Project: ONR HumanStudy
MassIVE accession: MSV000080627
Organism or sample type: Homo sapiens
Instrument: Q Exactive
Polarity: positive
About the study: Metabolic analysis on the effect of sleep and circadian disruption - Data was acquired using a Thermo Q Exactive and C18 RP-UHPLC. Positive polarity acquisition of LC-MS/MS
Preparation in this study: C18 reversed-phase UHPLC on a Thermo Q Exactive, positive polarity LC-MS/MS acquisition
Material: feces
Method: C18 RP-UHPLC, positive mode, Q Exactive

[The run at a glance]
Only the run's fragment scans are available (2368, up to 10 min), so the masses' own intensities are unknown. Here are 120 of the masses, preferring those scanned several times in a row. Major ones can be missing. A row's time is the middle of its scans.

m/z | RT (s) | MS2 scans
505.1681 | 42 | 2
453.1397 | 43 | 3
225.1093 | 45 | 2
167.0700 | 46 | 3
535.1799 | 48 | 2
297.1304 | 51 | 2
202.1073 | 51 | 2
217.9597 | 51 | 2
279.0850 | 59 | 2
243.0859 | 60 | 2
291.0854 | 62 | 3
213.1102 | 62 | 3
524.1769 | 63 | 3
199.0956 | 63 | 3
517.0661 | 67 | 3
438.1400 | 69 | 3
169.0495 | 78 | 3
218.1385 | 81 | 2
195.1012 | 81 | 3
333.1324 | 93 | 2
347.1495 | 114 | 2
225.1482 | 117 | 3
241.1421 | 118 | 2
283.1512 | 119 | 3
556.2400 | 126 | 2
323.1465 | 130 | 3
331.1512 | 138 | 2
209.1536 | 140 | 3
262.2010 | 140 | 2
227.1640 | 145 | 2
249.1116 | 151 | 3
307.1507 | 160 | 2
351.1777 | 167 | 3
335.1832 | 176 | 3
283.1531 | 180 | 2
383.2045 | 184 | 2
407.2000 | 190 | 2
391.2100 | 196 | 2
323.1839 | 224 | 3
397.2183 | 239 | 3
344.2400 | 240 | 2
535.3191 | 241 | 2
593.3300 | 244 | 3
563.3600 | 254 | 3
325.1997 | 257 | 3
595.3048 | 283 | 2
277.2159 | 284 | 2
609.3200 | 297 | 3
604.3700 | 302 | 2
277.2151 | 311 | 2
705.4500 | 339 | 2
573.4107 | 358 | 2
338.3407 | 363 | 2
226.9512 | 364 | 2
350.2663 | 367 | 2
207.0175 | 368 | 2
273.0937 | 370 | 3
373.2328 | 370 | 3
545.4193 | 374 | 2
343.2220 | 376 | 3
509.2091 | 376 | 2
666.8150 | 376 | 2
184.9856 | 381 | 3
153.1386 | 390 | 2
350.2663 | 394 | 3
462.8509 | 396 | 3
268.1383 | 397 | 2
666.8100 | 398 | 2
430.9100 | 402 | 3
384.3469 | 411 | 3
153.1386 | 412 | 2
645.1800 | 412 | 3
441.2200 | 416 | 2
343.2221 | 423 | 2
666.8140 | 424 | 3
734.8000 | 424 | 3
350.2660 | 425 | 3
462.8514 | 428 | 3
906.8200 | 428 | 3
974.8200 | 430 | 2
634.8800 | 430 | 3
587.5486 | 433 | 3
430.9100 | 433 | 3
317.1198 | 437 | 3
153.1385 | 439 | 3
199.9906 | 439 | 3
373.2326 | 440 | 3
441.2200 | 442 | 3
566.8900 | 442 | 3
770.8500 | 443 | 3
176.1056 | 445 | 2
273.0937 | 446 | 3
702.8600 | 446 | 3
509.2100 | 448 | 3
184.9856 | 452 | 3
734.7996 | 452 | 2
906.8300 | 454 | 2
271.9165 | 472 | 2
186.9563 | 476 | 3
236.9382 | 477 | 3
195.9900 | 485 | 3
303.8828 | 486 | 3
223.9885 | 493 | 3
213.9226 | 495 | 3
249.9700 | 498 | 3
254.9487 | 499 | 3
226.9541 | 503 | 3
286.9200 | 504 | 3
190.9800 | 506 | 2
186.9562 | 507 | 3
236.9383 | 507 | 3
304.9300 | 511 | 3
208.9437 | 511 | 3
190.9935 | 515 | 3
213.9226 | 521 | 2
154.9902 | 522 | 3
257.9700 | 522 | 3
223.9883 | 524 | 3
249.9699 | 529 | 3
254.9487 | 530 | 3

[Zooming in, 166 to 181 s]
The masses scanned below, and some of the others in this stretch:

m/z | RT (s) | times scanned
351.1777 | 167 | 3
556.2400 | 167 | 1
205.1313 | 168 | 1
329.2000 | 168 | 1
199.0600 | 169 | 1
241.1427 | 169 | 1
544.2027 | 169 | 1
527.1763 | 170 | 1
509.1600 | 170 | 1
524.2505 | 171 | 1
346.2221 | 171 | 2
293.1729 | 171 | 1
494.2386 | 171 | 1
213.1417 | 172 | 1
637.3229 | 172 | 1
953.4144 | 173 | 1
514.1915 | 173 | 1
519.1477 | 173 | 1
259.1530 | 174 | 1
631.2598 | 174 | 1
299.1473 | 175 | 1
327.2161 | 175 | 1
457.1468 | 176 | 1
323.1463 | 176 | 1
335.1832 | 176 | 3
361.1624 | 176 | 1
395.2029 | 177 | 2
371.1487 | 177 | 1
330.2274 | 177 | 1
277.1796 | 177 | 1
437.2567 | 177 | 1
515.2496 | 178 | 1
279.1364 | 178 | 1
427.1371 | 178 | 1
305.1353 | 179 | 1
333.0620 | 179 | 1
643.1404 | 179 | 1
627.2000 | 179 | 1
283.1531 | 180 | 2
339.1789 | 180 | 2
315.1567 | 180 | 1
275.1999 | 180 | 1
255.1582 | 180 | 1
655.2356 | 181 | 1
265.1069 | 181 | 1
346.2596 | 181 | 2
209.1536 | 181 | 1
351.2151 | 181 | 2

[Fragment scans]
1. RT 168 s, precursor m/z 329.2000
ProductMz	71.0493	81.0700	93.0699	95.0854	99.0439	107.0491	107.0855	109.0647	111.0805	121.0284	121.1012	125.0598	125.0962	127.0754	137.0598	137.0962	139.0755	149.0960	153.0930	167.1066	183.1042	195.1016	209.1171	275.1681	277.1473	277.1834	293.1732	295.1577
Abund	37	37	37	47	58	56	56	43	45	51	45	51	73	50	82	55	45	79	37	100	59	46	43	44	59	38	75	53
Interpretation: Mass differences fit 3 H2O to 275.1681. Fragments with one fitting formula: 107.0855 C8H11+, 95.0854 C7H11+, 93.0699 C7H9+, 81.0700 C6H9+.

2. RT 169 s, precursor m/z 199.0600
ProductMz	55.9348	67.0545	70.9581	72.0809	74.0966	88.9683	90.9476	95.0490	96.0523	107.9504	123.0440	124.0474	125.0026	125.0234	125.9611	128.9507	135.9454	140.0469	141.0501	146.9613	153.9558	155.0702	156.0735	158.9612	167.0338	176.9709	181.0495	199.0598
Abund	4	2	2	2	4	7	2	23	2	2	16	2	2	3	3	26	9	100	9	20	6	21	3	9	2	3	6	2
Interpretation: Tentatively Syringic acid, COc1cc(C(=O)O)cc(OC)c1O or a related isomer (C9H10O5, [M+H]+). (p = 0.55). Class: Benzene and substituted derivatives.
Chance of each structure for C9H10O5 [M+H]+:
- Syringic acid, COc1cc(C(=O)O)cc(OC)c1O: 0.42
- 3-Hydroxy-4,5-dimethoxybenzoic acid, COc1cc(C(=O)O)cc(O)c1OC: 0.18
- none of these: 0.40
Peak formulas, by exact mass:
- 95.0490 C6H7O+
- 123.0440 C7H7O2+ loss of C2H4O3
- 155.0702 C8H11O3+ loss of CO2
- 181.0495 C9H9O4+ loss of H2O
- 199.0598 precursor

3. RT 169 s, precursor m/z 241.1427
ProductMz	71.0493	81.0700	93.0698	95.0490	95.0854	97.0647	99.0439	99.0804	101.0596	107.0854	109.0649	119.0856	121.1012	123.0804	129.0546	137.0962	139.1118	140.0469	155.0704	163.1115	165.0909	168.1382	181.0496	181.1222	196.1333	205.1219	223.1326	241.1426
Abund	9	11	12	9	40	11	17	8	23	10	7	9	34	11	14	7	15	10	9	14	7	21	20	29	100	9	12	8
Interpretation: Tentative composition C13H21O4+. (p = 0.87).
Chance of each structure for C13H20O4 [M+H]+:
- bis(prop-2-enyl) heptanedioate, C=CCOC(=O)CCCCCC(=O)OCC=C: 0.04
- C#CCOC(=O)CCCCCCCCC(=O)O (in silico): 0.03
- 9-acetyloxynona-2,7-dienyl acetate, CC(=O)OCC=CCCCC=CCOC(C)=O: 0.03
- none of these: 0.90
Peak formulas, by exact mass:
- 71.0493 C4H7O+
- 81.0700 C6H9+
- 93.0698 C7H9+
- 95.0490 C6H7O+
- 95.0854 C7H11+
- 97.0647 C6H9O+
- 99.0439 C5H7O2+
- 99.0804 C6H11O+
- 101.0596 C5H9O2+
- 107.0854 C8H11+
- 109.0649 C7H9O+
- 119.0856 C9H11+
- 129.0546 C6H9O3+
- 137.0962 C9H13O+
- 139.1118 C9H15O+
- 155.0704 C8H11O3+ loss of C5H10O
- 163.1115 C11H15O+ loss of C2H6O3
- 165.0909 C10H13O2+ loss of C3H8O2
- 181.1222 C11H17O2+ loss of C2H4O2
- 205.1219 C13H17O2+ loss of 2 H2O
- 223.1326 C13H19O3+ loss of H2O
- 241.1426 precursor

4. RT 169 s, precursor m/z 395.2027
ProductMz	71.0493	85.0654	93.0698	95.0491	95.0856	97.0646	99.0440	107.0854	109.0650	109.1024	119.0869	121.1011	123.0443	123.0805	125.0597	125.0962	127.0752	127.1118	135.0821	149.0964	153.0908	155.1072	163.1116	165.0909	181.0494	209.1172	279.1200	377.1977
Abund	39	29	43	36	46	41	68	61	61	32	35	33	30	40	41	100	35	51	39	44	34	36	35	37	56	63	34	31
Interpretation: Fragments with one fitting formula: 109.1024 C8H13+, 107.0854 C8H11+, 95.0856 C7H11+, 93.0698 C7H9+, 85.0654 C5H9O+.

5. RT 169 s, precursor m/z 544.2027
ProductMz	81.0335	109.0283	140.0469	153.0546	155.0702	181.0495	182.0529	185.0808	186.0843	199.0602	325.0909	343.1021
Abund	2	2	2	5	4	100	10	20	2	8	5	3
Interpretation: Tentatively COc1cc(C(=O)OCC2OC(Oc3cc(OC)c(OC)c(OC)c3)C(O)C(O)C2O)cc(OC)c1O or a related isomer (C24H30O13, [M+NH4]+). (p = 0.53). Class: Tannins.
Chance of each structure for C24H30O13 [M+NH4]+:
- COc1cc(C(=O)OCC2OC(Oc3cc(OC)c(OC)c(OC)c3)C(O)C(O)C2O)cc(OC)c1O: 0.38
- none of these: 0.62
Peak formulas, by exact mass:
- 153.0546 C8H9O3+
- 155.0702 C8H11O3+
- 181.0495 C9H9O4+
- 185.0808 C9H13O4+
- 199.0602 C9H11O5+
- 325.0909 C15H17O8+

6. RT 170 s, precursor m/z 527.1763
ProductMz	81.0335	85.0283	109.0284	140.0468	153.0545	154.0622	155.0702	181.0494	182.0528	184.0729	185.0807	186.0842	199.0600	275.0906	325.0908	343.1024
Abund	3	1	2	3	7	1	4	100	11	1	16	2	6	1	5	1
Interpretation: Comes out with scan 5, and together they fit one molecule, C24H30O13, as [M+NH4]+ there and [M+H]+ here. Tentatively COc1cc(C(=O)OCC2OC(Oc3cc(OC)c(OC)c(OC)c3)C(O)C(O)C2O)cc(OC)c1O or a related isomer (C24H30O13, [M+H]+). (p = 0.53). Class: Tannins.
Chance of each structure for C24H30O13 [M+H]+:
- COc1cc(C(=O)OCC2OC(Oc3cc(OC)c(OC)c(OC)c3)C(O)C(O)C2O)cc(OC)c1O: 0.12
- COc1cc(OC)c(OC2OC(COC(=O)c3cc(OC)c(O)c(OC)c3)C(O)C(O)C2O)c(OC)c1 (in silico): 0.04
- none of these: 0.84
Peak formulas, by exact mass:
- 153.0545 C8H9O3+
- 155.0702 C8H11O3+
- 181.0494 C9H9O4+
- 185.0807 C9H13O4+
- 199.0600 C9H11O5+
- 325.0908 C15H17O8+

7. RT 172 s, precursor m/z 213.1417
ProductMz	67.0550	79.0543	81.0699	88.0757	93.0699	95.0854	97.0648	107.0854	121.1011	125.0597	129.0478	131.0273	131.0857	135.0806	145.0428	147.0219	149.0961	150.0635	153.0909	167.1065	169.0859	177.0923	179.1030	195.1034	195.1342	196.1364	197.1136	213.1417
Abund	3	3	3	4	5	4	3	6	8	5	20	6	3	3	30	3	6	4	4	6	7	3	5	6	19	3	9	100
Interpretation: Fragments with one fitting formula: 107.0854 C8H11+, 95.0854 C7H11+, 93.0699 C7H9+, 81.0699 C6H9+, 79.0543 C6H7+, 67.0550 C5H7+.

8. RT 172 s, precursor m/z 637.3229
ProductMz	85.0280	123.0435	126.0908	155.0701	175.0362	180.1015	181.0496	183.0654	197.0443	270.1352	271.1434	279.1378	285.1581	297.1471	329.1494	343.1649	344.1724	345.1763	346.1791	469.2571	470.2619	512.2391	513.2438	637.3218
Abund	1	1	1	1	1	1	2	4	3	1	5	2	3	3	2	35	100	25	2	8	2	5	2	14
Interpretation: Likely formula C17H22N2O4 ([2M+H]+, ion C34H45N4O8+). This ion alone may not settle the call. (p = 0.73).
Peak formulas, by exact mass:
- 271.1434 C16H19N2O2+
- 343.1649 C19H23N2O4+
- 637.3218 precursor

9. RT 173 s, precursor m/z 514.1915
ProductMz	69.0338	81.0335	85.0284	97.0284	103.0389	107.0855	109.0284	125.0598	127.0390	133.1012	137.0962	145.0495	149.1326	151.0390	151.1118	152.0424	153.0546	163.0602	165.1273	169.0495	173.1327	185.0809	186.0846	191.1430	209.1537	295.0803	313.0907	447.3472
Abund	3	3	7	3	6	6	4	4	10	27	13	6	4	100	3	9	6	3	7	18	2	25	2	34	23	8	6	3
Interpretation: Tentatively COc1cc(C(=O)OCC2OC(Oc3cc(OC)c(OC)c(OC)c3)C(O)C(O)C2O)ccc1O or a related isomer (C23H28O12, [M+NH4]+). (p = 0.52). Class: Tannins.
Chance of each structure for C23H28O12 [M+NH4]+:
- COc1cc(C(=O)OCC2OC(Oc3cc(OC)c(OC)c(OC)c3)C(O)C(O)C2O)ccc1O: 0.11
- none of these: 0.89
Peak formulas, by exact mass:
- 85.0284 C4H5O2+
- 103.0389 C4H7O3+
- 107.0855 C8H11+
- 109.0284 C6H5O2+
- 125.0598 C7H9O2+
- 127.0390 C6H7O3+
- 133.1012 C10H13+
- 137.0962 C9H13O+
- 145.0495 C6H9O4+
- 149.1326 C11H17+
- 151.0390 C8H7O3+
- 153.0546 C8H9O3+
- 165.1273 C11H17O+
- 169.0495 C8H9O4+
- 185.0809 C9H13O4+
- 191.1430 C13H19O+
- 209.1537 C13H21O2+
- 295.0803 C14H15O7+
- 313.0907 C14H17O8+

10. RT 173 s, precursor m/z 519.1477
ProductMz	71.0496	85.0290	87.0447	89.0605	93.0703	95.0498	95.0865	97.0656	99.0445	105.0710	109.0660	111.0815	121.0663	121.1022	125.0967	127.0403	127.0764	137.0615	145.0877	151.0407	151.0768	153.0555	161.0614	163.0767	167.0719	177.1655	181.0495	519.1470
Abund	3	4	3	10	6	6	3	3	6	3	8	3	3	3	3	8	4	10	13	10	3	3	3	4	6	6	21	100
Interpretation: Appears at about the same time as scan 9, and the two masses fit one molecule, C23H28O12, as [M+NH4]+ there and [M+Na]+ here. Without that clue: Tentatively COc1cc(C(=O)OCC2OC(OCCc3ccc(O)c(O)c3)C(O)C(O)C2O)cc(OC)c1O or a related isomer (C23H28O12, [M+Na]+). (p = 0.51).
Peak formulas, by exact mass:
- 71.0496 C4H7O+
- 85.0290 C4H5O2+
- 87.0447 C4H7O2+
- 89.0605 C4H9O2+
- 93.0703 C7H9+
- 95.0498 C6H7O+
- 95.0865 C7H11+
- 97.0656 C6H9O+
- 99.0445 C5H7O2+
- 105.0710 C8H9+
- 109.0660 C7H9O+
- 111.0815 C7H11O+
- 127.0764 C7H11O2+
- 153.0555 C8H9O3+
- 181.0495 C9H9O4+
- 519.1470 precursor

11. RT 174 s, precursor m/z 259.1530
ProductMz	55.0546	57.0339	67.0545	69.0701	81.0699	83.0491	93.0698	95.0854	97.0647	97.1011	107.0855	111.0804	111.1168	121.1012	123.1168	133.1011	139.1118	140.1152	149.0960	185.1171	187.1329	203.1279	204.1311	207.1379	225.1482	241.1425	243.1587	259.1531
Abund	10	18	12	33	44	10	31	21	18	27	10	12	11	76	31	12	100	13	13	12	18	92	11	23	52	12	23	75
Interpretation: Likely formula C13H22O5 ([M+H]+, ion C13H23O5+). A better scan would help confirm this. (p = 0.86).
Peak formulas, by exact mass:
- 55.0546 C4H7+
- 57.0339 C3H5O+
- 67.0545 C5H7+
- 69.0701 C5H9+
- 81.0699 C6H9+
- 83.0491 C5H7O+
- 93.0698 C7H9+
- 95.0854 C7H11+
- 97.0647 C6H9O+
- 97.1011 C7H13+
- 107.0855 C8H11+
- 111.0804 C7H11O+
- 111.1168 C8H15+
- 123.1168 C9H15+
- 133.1011 C10H13+
- 139.1118 C9H15O+
- 149.0960 C10H13O+
- 185.1171 C10H17O3+ loss of C3H6O2
- 187.1329 C10H19O3+ loss of C3H4O2
- 203.1279 C10H19O4+ loss of C3H4O
- 241.1425 C13H21O4+ loss of H2O
- 259.1531 precursor

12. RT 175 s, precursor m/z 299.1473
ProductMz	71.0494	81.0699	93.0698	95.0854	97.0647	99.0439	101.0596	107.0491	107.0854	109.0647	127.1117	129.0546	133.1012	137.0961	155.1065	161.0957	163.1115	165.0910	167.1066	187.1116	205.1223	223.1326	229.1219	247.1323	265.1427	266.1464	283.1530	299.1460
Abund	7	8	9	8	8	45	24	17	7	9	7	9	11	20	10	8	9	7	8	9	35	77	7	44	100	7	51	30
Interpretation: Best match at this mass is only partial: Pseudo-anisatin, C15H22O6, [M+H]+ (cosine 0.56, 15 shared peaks). Formula candidates: C15H23O6+ 0.51. The first would be C15H22O6 as [M+H]+. If C15H23O6+: assigned product ions: 223.1326 C13H19O3+, 205.1223 C13H17O2+, 187.1116 C13H15O+, 167.1066 C10H15O2+, 165.0910 C10H13O2+, 163.1115 C11H15O+, 161.0957 C11H13O+, 155.1065 C9H15O2+, 137.0961 C9H13O+, 133.1012 C10H13+, 129.0546 C6H9O3+, 127.1117 C8H15O+, 109.0647 C7H9O+, 107.0854 C8H11+, 107.0491 C7H7O+, 101.0596 C5H9O2+, 99.0439 C5H7O2+, 97.0647 C6H9O+, 95.0854 C7H11+, 93.0698 C7H9+, 81.0699 C6H9+, 71.0494 C4H7O+. Mass differences fit C6H10O5 to 137.0961.

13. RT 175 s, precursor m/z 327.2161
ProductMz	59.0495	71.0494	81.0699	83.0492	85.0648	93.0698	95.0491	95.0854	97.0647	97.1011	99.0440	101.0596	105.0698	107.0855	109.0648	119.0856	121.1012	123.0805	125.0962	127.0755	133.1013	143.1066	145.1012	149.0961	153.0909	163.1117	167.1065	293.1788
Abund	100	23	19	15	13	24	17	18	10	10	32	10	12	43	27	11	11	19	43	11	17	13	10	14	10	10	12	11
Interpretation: Likely formula C18H30O5 ([M+H]+, ion C18H31O5+). (p = 0.85).
Peak formulas, by exact mass:
- 59.0495 C3H7O+
- 71.0494 C4H7O+
- 81.0699 C6H9+
- 83.0492 C5H7O+
- 85.0648 C5H9O+
- 93.0698 C7H9+
- 95.0491 C6H7O+
- 95.0854 C7H11+
- 97.0647 C6H9O+
- 97.1011 C7H13+
- 99.0440 C5H7O2+
- 101.0596 C5H9O2+
- 105.0698 C8H9+
- 107.0855 C8H11+
- 109.0648 C7H9O+
- 119.0856 C9H11+
- 127.0755 C7H11O2+
- 133.1013 C10H13+
- 143.1066 C8H15O2+
- 145.1012 C11H13+
- 149.0961 C10H13O+
- 153.0909 C9H13O2+
- 163.1117 C11H15O+
- 167.1065 C10H15O2+

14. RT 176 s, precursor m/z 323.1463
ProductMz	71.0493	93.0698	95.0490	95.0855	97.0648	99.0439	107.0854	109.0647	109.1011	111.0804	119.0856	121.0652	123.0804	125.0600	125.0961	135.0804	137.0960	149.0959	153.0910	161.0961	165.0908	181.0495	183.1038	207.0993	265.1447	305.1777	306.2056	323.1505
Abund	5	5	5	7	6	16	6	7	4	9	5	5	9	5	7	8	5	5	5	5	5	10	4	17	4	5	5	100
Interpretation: Fragments with one fitting formula: 119.0856 C9H11+, 109.1011 C8H13+, 107.0854 C8H11+, 95.0855 C7H11+, 93.0698 C7H9+.

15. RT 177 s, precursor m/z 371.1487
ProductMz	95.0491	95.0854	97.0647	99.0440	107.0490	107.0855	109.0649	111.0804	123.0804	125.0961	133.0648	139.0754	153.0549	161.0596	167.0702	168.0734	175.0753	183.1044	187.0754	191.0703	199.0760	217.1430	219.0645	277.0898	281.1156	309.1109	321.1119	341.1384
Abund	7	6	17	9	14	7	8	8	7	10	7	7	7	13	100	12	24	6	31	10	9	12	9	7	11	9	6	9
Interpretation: Tentative composition C21H23O6+. (p = 0.88).
Chance of each structure for C21H24O7 [M+H-H2O]+:
- Simulanol, COc1cc(C2Oc3c(OC)cc(C=CCO)cc3C2CO)cc(OC)c1O: 0.20
- none of these: 0.80
Peak formulas, by exact mass:
- 95.0491 C6H7O+
- 95.0854 C7H11+
- 97.0647 C6H9O+
- 99.0440 C5H7O2+
- 107.0490 C7H7O+
- 107.0855 C8H11+
- 109.0649 C7H9O+
- 111.0804 C7H11O+
- 133.0648 C9H9O+
- 139.0754 C8H11O2+
- 153.0549 C8H9O3+
- 161.0596 C10H9O2+
- 167.0702 C9H11O3+
- 175.0753 C11H11O2+
- 187.0754 C12H11O2+
- 191.0703 C11H11O3+
- 199.0760 C13H11O2+
- 219.0645 C12H11O4+
- 281.1156 C18H17O3+ loss of C3H6O3
- 309.1109 C19H17O4+ loss of C2H6O2
- 321.1119 C20H17O4+
- 341.1384 C20H21O5+ loss of CH2O

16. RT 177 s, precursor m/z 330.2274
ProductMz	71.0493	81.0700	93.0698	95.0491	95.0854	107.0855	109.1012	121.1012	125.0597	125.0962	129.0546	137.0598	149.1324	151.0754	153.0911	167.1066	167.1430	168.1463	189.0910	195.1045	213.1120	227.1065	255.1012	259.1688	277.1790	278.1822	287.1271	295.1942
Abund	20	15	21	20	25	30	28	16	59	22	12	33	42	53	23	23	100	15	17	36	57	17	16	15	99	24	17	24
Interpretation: Likely formula C17H28O5 ([M+NH4]+, ion C17H32NO5+). (p = 0.87).
Peak formulas, by exact mass:
- 71.0493 C4H7O+
- 81.0700 C6H9+
- 93.0698 C7H9+
- 95.0491 C6H7O+
- 95.0854 C7H11+
- 107.0855 C8H11+
- 109.1012 C8H13+
- 125.0597 C7H9O2+
- 129.0546 C6H9O3+
- 137.0598 C8H9O2+
- 149.1324 C11H17+
- 151.0754 C9H11O2+
- 153.0911 C9H13O2+
- 167.1066 C10H15O2+
- 167.1430 C11H19O+
- 213.1120 C11H17O4+
- 259.1688 C17H23O2+
- 277.1790 C17H25O3+ loss of 2 H2O + NH3

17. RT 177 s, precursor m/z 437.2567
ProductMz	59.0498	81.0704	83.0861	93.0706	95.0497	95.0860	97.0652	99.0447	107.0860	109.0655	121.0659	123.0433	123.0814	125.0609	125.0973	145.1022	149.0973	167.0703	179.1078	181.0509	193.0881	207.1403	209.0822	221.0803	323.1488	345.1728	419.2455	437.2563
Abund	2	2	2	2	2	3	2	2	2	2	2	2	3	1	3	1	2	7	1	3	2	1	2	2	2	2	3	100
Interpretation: Formula candidates: C25H33N4O3+ 0.09. Mass differences fit H2O to 419.2455. Fragments with one fitting formula: 149.0973 C10H13O+, 145.1022 C11H13+, 125.0609 C7H9O2+, 121.0659 C8H9O+, 109.0655 C7H9O+, 107.0860 C8H11+, 99.0447 C5H7O2+, 95.0860 C7H11+, 93.0706 C7H9+, 83.0861 C6H11+, 81.0704 C6H9+, 59.0498 C3H7O+.

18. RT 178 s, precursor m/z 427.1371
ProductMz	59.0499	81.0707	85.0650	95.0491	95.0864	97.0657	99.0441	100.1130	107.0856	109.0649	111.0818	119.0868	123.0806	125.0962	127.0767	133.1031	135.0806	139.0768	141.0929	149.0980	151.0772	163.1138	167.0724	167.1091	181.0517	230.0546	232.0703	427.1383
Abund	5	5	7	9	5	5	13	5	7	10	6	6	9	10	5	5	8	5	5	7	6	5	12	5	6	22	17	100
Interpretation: Likely formula C21H24O8 ([M+Na]+, ion C21H24NaO8+). A better scan would help confirm this. (p = 0.90).
Chance of each structure for C21H24O8 [M+Na]+:
- COC(=O)C=Cc1ccc(OC(CO)C(O)c2ccc(O)c(OC)c2)c(OC)c1: 0.06
- armaosigenin, COc1cc(C(O)C(CO)Oc2c(OC)cc(C=CC=O)cc2OC)ccc1O: 0.04
- none of these: 0.90
Peak formulas, by exact mass:
- 59.0499 C3H7O+
- 81.0707 C6H9+
- 85.0650 C5H9O+
- 95.0491 C6H7O+
- 95.0864 C7H11+
- 97.0657 C6H9O+
- 99.0441 C5H7O2+
- 107.0856 C8H11+
- 109.0649 C7H9O+
- 135.0806 C9H11O+
- 427.1383 precursor

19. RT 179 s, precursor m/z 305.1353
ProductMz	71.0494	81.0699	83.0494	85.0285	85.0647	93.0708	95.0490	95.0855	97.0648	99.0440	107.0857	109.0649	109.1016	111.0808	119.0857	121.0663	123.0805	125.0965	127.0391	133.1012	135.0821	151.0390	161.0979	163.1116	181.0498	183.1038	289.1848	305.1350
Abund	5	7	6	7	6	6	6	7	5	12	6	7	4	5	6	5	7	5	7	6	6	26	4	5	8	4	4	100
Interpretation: Likely formula C15H22O5 ([M+Na]+, ion C15H22NaO5+). A better scan would help confirm this. (p = 0.87).
Peak formulas, by exact mass:
- 71.0494 C4H7O+
- 81.0699 C6H9+
- 83.0494 C5H7O+
- 85.0285 C4H5O2+
- 85.0647 C5H9O+
- 93.0708 C7H9+
- 95.0490 C6H7O+
- 95.0855 C7H11+
- 97.0648 C6H9O+
- 99.0440 C5H7O2+
- 107.0857 C8H11+
- 109.0649 C7H9O+
- 109.1016 C8H13+
- 111.0808 C7H11O+
- 119.0857 C9H11+
- 127.0391 C6H7O3+
- 133.1012 C10H13+
- 151.0390 C8H7O3+
- 163.1116 C11H15O+
- 181.0498 C9H9O4+
- 305.1350 precursor

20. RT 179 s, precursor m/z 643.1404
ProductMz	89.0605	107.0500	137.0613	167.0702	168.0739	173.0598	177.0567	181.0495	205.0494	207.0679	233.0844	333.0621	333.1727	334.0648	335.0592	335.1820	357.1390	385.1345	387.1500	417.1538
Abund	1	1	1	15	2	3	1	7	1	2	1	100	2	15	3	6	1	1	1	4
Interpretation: [2M+Na]+ of C12H14N4O4S; best candidate, uncertain: Sulfadimethoxine, COc1cc(NS(=O)(=O)c2ccc(N)cc2)nc(OC)n1. (p = 0.64) Class: Benzene and substituted derivatives. This ion alone may not settle the call.

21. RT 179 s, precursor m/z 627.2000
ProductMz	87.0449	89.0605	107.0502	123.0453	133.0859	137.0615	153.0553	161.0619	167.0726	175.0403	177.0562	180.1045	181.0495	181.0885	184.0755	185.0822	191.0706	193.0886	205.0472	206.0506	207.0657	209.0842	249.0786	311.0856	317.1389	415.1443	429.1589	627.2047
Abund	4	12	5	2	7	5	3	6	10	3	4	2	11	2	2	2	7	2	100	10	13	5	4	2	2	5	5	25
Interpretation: Tentative composition C30H36NaO13+. This ion alone may not settle the call. (p = 0.69).
Peak formulas, by exact mass:
- 87.0449 C4H7O2+
- 89.0605 C4H9O2+
- 107.0502 C7H7O+
- 133.0859 C6H13O3+
- 181.0495 C9H9O4+
- 191.0706 C11H11O3+
- 205.0472 C9H10NaO4+
- 207.0657 C11H11O4+
- 627.2047 precursor

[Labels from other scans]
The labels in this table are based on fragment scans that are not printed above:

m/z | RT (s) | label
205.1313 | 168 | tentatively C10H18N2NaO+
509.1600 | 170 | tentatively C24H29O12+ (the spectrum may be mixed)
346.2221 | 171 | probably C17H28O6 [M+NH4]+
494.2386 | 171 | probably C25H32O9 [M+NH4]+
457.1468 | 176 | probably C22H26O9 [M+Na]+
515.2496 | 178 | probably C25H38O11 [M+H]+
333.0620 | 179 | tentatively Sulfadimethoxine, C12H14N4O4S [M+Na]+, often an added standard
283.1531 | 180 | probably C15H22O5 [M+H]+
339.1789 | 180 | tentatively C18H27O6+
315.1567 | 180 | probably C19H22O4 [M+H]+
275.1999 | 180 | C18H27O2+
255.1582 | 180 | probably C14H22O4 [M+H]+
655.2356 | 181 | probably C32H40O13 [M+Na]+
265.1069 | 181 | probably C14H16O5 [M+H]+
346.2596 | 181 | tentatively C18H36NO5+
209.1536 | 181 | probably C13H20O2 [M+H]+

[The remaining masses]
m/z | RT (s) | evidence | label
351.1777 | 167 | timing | probably [M+Na]+ of the molecule that gives 346.2221 (C17H28O6)
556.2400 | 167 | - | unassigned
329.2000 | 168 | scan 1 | unassigned
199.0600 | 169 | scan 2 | tentatively Syringic acid or an isomer, C9H10O5 [M+H]+
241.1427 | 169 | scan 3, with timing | probably [M+H-H2O]+ of the molecule that gives 259.1530 (C13H22O5)
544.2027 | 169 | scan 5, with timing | probably [M+NH4]+ of the molecule that gives 527.1763 (C24H30O13)
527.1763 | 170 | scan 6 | tentatively COc1cc(C(=O)OCC2OC(Oc3cc(OC)c(OC)c(OC)c3)C(O)C(O)C2O)cc(OC)c1O or an isomer, C24H30O13 [M+H]+
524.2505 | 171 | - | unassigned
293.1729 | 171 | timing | probably [M+H-2H2O]+ of the molecule that gives 346.2221 (C17H28O6)
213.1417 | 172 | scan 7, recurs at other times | unassigned (perhaps background, or a peak's tail)
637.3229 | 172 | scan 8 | probably C17H22N2O4 [2M+H]+
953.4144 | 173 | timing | probably [2M+H]+ of the molecule that gives 494.2386 (C25H32O9)
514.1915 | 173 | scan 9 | tentatively COc1cc(C(=O)OCC2OC(Oc3cc(OC)c(OC)c(OC)c3)C(O)C(O)C2O)ccc1O or an isomer, C23H28O12 [M+NH4]+
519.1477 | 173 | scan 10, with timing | tentatively COc1cc(C(=O)OCC2OC(OCCc3ccc(O)c(O)c3)C(O)C(O)C2O)cc(OC)c1O or an isomer, C23H28O12 [M+Na]+, though it may just be [M+Na]+ of the molecule that gives 514.1915 (C23H28O12)
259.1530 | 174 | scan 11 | probably C13H22O5 [M+H]+
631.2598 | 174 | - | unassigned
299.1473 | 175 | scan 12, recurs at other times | unassigned (perhaps background, or a peak's tail)
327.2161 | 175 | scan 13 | probably C18H30O5 [M+H]+
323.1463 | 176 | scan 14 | unassigned
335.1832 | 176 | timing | probably [M+Na]+ of the molecule that gives 330.2274 (C17H28O5)
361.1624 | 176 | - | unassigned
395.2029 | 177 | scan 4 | unassigned
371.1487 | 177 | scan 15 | tentatively C21H23O6+
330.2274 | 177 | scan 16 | probably C17H28O5 [M+NH4]+
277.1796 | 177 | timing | probably [M+H-2H2O]+ of the molecule that gives 330.2274 (C17H28O5)
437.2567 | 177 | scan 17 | unassigned
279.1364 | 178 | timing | probably [M+H-2H2O]+ of the molecule that gives 315.1567 (C19H22O4)
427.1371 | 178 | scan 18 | probably C21H24O8 [M+Na]+
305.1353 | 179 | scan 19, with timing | probably [M+Na]+ of the molecule that gives 283.1531 (C15H22O5)
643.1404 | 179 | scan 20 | tentatively Sulfadimethoxine, C12H14N4O4S [2M+Na]+, often an added standard
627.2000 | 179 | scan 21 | tentatively C30H36NaO13+
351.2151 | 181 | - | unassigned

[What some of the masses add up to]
- At 170 s, 2 masses probably come from one molecule, tentatively COc1cc(C(=O)OCC2OC(Oc3cc(OC)c(OC)c(OC)c3)C(O)C(O)C2O)cc(OC)c1O or an isomer (C24H30O13): 527.1763 [M+H]+ and 544.2027 [M+NH4]+.
- At 171 s, 3 masses probably come from one molecule, C17H28O6: 346.2221 [M+NH4]+, 351.1777 [M+Na]+ and 293.1729 [M+H-2H2O]+.
- At 171 s, 2 masses probably come from one molecule, C25H32O9: 494.2386 [M+NH4]+ and 953.4144 [2M+H]+.
- At 174 s, 2 masses probably come from one molecule, C13H22O5: 259.1530 [M+H]+ and 241.1427 [M+H-H2O]+.
- At 177 s, 3 masses probably come from one molecule, C17H28O5: 330.2274 [M+NH4]+, 335.1832 [M+Na]+ and 277.1796 [M+H-2H2O]+.
- At 180 s, 2 masses probably come from one molecule, C15H22O5: 283.1531 [M+H]+ and 305.1353 [M+Na]+.
- At 180 s, 2 masses probably come from one molecule, C19H22O4: 315.1567 [M+H]+ and 279.1364 [M+H-2H2O]+.